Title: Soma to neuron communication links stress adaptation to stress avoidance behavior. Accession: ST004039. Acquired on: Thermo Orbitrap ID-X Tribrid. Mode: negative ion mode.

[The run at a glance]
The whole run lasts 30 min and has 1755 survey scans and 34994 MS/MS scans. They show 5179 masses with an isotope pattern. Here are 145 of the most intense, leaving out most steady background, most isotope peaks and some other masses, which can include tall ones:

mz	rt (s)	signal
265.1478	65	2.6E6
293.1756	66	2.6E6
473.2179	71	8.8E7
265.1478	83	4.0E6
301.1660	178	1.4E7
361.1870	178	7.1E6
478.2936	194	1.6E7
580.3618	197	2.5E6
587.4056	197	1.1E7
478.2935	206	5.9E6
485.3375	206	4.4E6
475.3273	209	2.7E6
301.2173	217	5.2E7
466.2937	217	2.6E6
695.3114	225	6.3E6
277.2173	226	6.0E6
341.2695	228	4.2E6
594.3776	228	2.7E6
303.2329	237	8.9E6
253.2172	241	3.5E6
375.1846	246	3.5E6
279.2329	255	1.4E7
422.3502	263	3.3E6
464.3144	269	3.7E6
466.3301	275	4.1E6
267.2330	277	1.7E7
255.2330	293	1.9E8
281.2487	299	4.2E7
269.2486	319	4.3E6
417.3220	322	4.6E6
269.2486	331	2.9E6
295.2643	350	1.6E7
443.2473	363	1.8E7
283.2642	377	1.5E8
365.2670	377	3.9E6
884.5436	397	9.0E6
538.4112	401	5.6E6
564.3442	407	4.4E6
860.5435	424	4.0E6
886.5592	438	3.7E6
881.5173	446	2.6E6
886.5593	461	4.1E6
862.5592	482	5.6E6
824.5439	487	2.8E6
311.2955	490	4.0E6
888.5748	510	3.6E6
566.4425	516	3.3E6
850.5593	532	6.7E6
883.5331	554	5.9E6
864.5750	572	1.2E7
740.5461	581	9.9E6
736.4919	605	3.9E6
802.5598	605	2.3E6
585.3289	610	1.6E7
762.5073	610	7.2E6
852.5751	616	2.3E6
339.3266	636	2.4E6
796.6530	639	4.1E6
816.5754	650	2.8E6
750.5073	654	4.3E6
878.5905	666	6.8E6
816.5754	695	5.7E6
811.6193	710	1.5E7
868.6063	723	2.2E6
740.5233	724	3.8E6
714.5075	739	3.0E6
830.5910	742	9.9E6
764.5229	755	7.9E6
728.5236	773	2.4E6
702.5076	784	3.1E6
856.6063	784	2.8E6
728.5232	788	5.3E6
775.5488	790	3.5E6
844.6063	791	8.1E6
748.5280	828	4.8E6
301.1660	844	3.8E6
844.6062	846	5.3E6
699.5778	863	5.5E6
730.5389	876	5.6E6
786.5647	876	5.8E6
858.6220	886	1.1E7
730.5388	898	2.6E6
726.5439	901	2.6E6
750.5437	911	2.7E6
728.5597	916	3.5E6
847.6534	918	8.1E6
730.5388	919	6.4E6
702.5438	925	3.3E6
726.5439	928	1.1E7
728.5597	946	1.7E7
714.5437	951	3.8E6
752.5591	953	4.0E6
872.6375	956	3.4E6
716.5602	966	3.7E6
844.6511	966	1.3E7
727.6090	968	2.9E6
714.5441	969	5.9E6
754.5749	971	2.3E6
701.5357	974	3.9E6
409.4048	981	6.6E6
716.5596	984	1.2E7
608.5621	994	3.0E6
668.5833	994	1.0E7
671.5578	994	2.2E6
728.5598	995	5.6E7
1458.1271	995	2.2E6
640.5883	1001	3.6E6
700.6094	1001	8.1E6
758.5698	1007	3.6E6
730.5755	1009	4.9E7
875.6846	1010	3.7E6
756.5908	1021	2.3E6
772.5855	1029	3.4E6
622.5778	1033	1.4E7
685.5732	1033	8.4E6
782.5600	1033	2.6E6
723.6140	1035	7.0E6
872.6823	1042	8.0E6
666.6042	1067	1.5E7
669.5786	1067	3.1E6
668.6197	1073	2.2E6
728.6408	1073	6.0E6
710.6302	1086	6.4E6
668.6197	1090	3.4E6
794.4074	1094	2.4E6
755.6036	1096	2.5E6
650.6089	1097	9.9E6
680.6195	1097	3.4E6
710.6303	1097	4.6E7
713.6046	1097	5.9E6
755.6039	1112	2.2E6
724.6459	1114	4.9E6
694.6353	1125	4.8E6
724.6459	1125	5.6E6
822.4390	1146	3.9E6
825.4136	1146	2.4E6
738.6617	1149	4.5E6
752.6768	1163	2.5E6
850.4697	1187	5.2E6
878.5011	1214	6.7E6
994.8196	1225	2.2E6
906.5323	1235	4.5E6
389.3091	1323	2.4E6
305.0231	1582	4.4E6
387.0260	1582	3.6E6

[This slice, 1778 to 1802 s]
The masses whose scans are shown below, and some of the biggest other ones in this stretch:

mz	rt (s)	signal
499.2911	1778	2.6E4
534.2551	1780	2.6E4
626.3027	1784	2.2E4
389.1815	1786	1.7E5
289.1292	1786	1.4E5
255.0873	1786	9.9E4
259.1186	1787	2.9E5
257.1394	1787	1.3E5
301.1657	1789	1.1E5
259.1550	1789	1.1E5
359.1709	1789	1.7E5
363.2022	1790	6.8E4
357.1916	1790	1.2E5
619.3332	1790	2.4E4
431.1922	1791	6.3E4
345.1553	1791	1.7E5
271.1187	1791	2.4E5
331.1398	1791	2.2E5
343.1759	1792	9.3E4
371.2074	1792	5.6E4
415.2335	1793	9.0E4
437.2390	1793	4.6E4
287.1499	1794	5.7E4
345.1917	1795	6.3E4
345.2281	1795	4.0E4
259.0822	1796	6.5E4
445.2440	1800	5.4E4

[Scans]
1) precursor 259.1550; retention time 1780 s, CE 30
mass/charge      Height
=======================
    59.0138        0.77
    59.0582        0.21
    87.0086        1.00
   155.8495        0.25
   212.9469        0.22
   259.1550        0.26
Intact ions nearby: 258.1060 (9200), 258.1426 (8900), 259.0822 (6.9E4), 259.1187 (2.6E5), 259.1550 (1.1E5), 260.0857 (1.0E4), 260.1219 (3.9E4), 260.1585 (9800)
Ion formula C13H23O5-; adduct and structure open. (p = 0.97)

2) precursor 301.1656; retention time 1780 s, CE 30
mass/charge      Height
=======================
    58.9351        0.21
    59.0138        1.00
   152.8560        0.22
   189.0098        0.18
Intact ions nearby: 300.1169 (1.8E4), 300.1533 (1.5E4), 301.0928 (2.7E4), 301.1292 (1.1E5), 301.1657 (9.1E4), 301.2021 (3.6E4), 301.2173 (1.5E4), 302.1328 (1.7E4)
Ion formula C15H25O6-; adduct and structure open. (p = 0.92)

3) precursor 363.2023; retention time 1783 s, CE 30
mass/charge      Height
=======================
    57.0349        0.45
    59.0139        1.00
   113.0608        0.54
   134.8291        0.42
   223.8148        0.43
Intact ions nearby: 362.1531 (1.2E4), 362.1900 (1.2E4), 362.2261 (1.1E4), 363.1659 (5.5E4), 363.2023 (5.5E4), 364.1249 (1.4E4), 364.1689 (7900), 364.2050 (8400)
Ion formula C17H31O8-; adduct and structure open. (p = 0.93)

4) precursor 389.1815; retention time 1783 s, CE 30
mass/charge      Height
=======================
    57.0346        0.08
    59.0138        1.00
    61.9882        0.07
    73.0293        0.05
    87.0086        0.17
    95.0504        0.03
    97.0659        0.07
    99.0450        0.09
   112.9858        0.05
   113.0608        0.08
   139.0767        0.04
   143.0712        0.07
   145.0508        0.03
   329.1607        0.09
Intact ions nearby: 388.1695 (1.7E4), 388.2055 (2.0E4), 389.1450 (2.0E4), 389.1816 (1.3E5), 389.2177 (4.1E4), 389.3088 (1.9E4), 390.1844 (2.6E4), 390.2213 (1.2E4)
Ion formula C18H29O9-; adduct and structure open. (p = 1.00)

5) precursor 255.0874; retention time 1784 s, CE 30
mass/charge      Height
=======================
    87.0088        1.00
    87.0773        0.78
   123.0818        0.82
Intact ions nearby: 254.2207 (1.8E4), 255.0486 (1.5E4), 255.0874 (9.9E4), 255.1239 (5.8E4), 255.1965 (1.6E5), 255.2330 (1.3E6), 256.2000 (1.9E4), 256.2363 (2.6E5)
Ion formula C12H15O6-; adduct and structure open. (p = 0.90)

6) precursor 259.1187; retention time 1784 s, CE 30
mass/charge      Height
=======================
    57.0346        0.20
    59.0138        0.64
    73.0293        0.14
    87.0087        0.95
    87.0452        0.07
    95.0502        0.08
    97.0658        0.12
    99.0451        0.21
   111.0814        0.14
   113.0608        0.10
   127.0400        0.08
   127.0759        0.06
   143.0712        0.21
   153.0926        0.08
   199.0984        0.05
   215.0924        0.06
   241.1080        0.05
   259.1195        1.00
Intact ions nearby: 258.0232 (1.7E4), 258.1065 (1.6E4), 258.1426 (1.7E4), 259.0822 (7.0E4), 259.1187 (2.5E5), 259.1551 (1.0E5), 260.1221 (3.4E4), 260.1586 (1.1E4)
Ion formula C12H19O6-; adduct and structure open. (p = 1.00)

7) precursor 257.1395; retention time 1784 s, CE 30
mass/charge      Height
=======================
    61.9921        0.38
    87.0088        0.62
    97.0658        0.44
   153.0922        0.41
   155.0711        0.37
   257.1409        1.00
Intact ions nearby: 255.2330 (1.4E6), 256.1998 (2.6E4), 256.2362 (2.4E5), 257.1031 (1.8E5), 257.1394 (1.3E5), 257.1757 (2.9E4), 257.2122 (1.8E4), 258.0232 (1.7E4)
Ion formula C13H21O5-; adduct and structure open. (p = 0.93)

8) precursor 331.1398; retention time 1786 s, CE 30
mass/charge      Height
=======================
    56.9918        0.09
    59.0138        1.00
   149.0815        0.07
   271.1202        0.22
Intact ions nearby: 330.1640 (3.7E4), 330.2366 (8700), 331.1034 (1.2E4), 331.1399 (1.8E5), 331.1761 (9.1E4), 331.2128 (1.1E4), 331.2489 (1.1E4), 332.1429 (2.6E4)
Assigned product ions: 149.0815 C6H13O4-, 59.0138 C2H3O2-. Ion formula C15H23O8-; adduct and structure open. (p = 0.98)

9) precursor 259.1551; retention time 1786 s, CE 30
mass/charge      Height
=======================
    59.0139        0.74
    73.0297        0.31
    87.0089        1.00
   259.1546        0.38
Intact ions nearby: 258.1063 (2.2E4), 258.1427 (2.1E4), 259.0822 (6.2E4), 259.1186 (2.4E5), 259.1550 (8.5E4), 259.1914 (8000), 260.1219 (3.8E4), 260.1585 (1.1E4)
Peaks explained: 87.0089 C3H3O3-, 73.0297 C3H5O2-, 59.0139 C2H3O2-. Ion formula C13H23O5-; adduct and structure open. (p = 0.99)

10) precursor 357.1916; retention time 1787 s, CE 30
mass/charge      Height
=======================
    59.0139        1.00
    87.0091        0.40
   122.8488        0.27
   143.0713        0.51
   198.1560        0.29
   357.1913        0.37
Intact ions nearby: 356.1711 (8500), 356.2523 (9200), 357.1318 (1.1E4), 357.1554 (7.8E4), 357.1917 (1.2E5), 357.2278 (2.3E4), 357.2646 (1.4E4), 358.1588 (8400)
Ion formula C18H29O7-; adduct and structure open. (p = 0.93)

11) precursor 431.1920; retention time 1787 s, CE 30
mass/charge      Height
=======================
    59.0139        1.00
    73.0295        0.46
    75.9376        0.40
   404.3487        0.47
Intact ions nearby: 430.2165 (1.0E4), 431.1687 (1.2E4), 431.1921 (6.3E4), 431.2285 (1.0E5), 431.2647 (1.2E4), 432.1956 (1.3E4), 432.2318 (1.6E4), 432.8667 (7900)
Assigned product ions: 73.0295 C3H5O2-, 59.0139 C2H3O2-. Ion formula C20H31O10-; adduct and structure open. (p = 0.92)

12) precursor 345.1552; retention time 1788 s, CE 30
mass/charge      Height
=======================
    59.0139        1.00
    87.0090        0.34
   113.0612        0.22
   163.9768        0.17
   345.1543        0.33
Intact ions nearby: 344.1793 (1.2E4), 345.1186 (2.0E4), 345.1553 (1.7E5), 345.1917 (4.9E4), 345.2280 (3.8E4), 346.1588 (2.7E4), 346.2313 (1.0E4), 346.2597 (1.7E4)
Fragments: 113.0612 C6H9O2-, 87.0090 C3H3O3-, 59.0139 C2H3O2-. Ion formula C16H25O8-; adduct and structure open. (p = 0.93)

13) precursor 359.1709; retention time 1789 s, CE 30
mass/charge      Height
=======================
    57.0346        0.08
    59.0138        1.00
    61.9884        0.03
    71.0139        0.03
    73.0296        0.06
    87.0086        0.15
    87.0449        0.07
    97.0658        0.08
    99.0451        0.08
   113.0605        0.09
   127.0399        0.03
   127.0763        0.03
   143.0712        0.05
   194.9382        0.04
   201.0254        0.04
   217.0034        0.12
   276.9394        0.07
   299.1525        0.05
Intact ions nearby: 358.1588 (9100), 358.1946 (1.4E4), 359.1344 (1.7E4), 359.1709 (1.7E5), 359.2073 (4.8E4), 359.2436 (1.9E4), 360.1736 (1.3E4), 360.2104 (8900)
Assigned ions: 113.0605 C6H9O2-, 87.0086 C3H3O3-, 59.0138 C2H3O2-. Ion formula C17H27O8-; adduct and structure open. (p = 0.99)

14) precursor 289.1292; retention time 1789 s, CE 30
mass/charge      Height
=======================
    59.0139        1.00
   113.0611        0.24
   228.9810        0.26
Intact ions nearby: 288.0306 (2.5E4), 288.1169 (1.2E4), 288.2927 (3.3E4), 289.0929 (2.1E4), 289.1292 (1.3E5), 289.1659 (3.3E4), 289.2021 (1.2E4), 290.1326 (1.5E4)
Ion formula C13H21O7-; adduct and structure open. (p = 0.93)

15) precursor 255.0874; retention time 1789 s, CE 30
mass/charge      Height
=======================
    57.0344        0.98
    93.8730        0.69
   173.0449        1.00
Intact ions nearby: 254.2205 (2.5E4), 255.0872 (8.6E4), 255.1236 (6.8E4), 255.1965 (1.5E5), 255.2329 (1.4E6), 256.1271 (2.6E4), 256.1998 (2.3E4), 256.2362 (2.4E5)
Assigned product ions: 173.0449 C7H9O5-, 57.0344 C3H5O-. Ion formula C12H15O6-; adduct and structure open. (p = 0.94)

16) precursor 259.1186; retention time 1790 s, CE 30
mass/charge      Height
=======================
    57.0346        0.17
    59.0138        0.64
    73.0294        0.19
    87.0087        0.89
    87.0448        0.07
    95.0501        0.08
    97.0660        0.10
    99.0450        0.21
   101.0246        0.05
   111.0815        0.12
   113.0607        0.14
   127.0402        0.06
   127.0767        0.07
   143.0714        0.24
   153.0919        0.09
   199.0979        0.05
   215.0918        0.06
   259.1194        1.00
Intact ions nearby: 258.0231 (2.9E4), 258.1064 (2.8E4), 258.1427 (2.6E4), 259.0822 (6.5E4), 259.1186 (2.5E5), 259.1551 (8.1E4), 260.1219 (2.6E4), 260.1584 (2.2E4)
Ion formula C12H19O6-; adduct and structure open. (p = 1.00)

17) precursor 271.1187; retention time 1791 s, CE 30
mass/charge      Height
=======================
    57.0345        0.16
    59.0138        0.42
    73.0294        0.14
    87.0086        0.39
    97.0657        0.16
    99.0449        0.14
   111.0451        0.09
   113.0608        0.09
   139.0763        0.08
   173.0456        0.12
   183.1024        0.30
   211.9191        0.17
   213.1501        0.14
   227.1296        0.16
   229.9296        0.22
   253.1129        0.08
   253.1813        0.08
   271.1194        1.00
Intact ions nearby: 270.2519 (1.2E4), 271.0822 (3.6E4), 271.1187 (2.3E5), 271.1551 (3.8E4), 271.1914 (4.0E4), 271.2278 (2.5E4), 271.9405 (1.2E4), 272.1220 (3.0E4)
Ion formula C13H19O6-; adduct and structure open. (p = 0.98)

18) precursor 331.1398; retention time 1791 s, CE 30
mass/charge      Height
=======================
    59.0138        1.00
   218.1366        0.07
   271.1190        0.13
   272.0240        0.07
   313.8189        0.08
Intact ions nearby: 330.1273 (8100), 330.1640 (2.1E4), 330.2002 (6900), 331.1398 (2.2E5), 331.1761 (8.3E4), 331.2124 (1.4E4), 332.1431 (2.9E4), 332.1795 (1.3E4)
Assigned product ions: 271.1190 C13H19O6-, 59.0138 C2H3O2-. Ion formula C15H23O8-; adduct and structure open. (p = 0.93)

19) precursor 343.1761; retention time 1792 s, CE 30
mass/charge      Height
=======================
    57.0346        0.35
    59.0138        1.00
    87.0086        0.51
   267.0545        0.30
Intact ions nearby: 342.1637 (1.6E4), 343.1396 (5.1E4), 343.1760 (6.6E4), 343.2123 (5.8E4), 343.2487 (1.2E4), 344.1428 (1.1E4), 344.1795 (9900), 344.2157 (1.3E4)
Ion formula C17H27O7-; adduct and structure open. (p = 0.96)

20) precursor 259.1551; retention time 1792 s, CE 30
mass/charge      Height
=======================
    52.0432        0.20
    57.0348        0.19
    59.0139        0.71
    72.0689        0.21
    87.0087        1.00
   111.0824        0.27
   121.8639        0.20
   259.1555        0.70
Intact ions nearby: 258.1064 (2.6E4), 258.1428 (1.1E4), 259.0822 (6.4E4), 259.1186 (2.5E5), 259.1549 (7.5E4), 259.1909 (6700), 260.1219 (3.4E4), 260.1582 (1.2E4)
Ion formula C13H23O5-; adduct and structure open. (p = 0.99)

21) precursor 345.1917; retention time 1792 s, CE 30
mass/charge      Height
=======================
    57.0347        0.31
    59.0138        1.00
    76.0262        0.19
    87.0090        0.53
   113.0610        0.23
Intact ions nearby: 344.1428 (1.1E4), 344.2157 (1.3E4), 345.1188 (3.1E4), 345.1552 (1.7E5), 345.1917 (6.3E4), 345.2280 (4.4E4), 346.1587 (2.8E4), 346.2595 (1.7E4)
Ion formula C17H29O7-; adduct and structure open. (p = 0.98)

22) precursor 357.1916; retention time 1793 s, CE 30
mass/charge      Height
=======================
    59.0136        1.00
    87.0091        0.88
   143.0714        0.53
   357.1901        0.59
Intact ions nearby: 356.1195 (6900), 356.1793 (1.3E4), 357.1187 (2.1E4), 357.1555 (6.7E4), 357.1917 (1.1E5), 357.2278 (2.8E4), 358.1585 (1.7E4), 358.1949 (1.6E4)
Ion formula C18H29O7-; adduct and structure open. (p = 0.99)

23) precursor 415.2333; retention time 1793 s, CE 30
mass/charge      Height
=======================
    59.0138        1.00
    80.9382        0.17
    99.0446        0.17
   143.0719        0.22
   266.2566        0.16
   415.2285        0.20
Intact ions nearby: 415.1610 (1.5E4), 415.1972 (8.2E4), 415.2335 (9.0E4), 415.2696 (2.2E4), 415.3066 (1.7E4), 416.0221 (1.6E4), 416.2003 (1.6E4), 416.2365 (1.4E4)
Ion formula C21H35O8-; adduct and structure open. (p = 0.92)

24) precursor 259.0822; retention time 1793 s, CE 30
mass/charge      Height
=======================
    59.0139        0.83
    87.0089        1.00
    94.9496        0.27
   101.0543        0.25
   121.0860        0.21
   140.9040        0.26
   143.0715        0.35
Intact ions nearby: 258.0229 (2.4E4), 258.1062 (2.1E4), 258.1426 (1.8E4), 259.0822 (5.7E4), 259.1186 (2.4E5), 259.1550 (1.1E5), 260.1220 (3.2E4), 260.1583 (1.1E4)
Ion formula C11H15O7-; adduct and structure open. (p = 0.99)

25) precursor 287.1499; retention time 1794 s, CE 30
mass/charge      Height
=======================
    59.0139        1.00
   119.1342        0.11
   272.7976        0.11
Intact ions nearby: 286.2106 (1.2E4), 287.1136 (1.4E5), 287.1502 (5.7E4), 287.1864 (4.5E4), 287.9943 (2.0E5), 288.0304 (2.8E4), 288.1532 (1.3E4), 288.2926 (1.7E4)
Ion formula C14H23O6-; adduct and structure open. (p = 0.92)

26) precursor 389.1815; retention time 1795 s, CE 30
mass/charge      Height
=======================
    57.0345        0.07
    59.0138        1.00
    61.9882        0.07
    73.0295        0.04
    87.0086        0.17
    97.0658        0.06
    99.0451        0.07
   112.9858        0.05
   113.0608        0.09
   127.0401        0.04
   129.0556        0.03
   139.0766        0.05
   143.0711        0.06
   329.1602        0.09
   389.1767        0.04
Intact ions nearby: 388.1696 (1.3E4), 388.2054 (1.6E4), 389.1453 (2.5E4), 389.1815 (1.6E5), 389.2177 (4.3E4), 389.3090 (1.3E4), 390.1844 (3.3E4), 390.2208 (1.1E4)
Peaks explained: 329.1602 C16H25O7-, 113.0608 C6H9O2-, 99.0451 C5H7O2-, 87.0086 C3H3O3-, 59.0138 C2H3O2-, 57.0345 C3H5O-. Ion formula C18H29O9-; adduct and structure open. (p = 1.00)

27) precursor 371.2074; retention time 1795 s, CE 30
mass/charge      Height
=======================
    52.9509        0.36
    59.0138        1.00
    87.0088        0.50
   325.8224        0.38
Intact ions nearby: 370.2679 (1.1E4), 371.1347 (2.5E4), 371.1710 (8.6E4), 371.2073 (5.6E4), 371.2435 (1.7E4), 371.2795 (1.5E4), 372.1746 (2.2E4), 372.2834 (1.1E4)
Ion formula C19H31O7-; adduct and structure open. (p = 0.95)

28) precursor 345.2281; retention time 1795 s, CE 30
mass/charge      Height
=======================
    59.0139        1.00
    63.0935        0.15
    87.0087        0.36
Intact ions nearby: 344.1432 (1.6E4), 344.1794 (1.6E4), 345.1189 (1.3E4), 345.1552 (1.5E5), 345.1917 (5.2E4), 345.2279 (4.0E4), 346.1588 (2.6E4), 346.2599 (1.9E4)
Fragments: 87.0087 C3H3O3-, 59.0139 C2H3O2-. Ion formula C18H33O6-; adduct and structure open. (p = 0.98)

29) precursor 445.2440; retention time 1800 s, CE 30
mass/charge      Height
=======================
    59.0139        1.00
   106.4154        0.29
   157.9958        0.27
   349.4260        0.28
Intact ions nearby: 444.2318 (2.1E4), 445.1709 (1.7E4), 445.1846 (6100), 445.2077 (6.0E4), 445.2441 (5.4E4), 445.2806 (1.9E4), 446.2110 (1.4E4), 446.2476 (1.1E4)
Ion formula probably C22H37O9-. Another ion of the same compound would help confirm this. (p = 0.78) The spectrum may be mixed.

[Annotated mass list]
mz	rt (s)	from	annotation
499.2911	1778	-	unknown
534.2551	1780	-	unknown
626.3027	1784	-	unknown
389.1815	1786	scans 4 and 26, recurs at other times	C18H29O9- (perhaps background, or a peak's tail)
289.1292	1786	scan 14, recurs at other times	C13H21O7- (perhaps background, or a peak's tail)
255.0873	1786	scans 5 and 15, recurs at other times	C12H15O6- (perhaps background, or a peak's tail)
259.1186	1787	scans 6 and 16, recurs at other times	C12H19O6- (perhaps background, or a peak's tail)
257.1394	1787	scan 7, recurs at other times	C13H21O5- (perhaps background, or a peak's tail)
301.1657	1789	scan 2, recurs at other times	C15H25O6- (perhaps background, or a peak's tail)
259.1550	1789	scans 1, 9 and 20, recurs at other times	C13H23O5- (perhaps background, or a peak's tail)
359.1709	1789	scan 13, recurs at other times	C17H27O8- (perhaps background, or a peak's tail)
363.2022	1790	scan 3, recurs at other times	C17H31O8- (perhaps background, or a peak's tail)
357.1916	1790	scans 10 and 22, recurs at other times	C18H29O7- (perhaps background, or a peak's tail)
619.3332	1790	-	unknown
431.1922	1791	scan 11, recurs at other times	C20H31O10- (perhaps background, or a peak's tail)
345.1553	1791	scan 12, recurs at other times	C16H25O8- (perhaps background, or a peak's tail)
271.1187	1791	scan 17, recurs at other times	C13H19O6- (perhaps background, or a peak's tail)
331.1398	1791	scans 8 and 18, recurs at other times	C15H23O8- (perhaps background, or a peak's tail)
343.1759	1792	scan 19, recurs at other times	C17H27O7- (perhaps background, or a peak's tail)
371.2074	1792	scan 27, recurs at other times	C19H31O7- (perhaps background, or a peak's tail)
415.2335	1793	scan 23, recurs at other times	C21H35O8- (perhaps background, or a peak's tail)
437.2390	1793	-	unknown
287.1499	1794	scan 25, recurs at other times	C14H23O6- (perhaps background, or a peak's tail)
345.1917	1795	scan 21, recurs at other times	C17H29O7- (perhaps background, or a peak's tail)
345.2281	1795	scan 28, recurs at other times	C18H33O6- (perhaps background, or a peak's tail)
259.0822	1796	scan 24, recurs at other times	C11H15O7- (perhaps background, or a peak's tail)
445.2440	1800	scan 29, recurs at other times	tentatively C22H37O9- (the spectrum may be mixed) (perhaps background, or a peak's tail)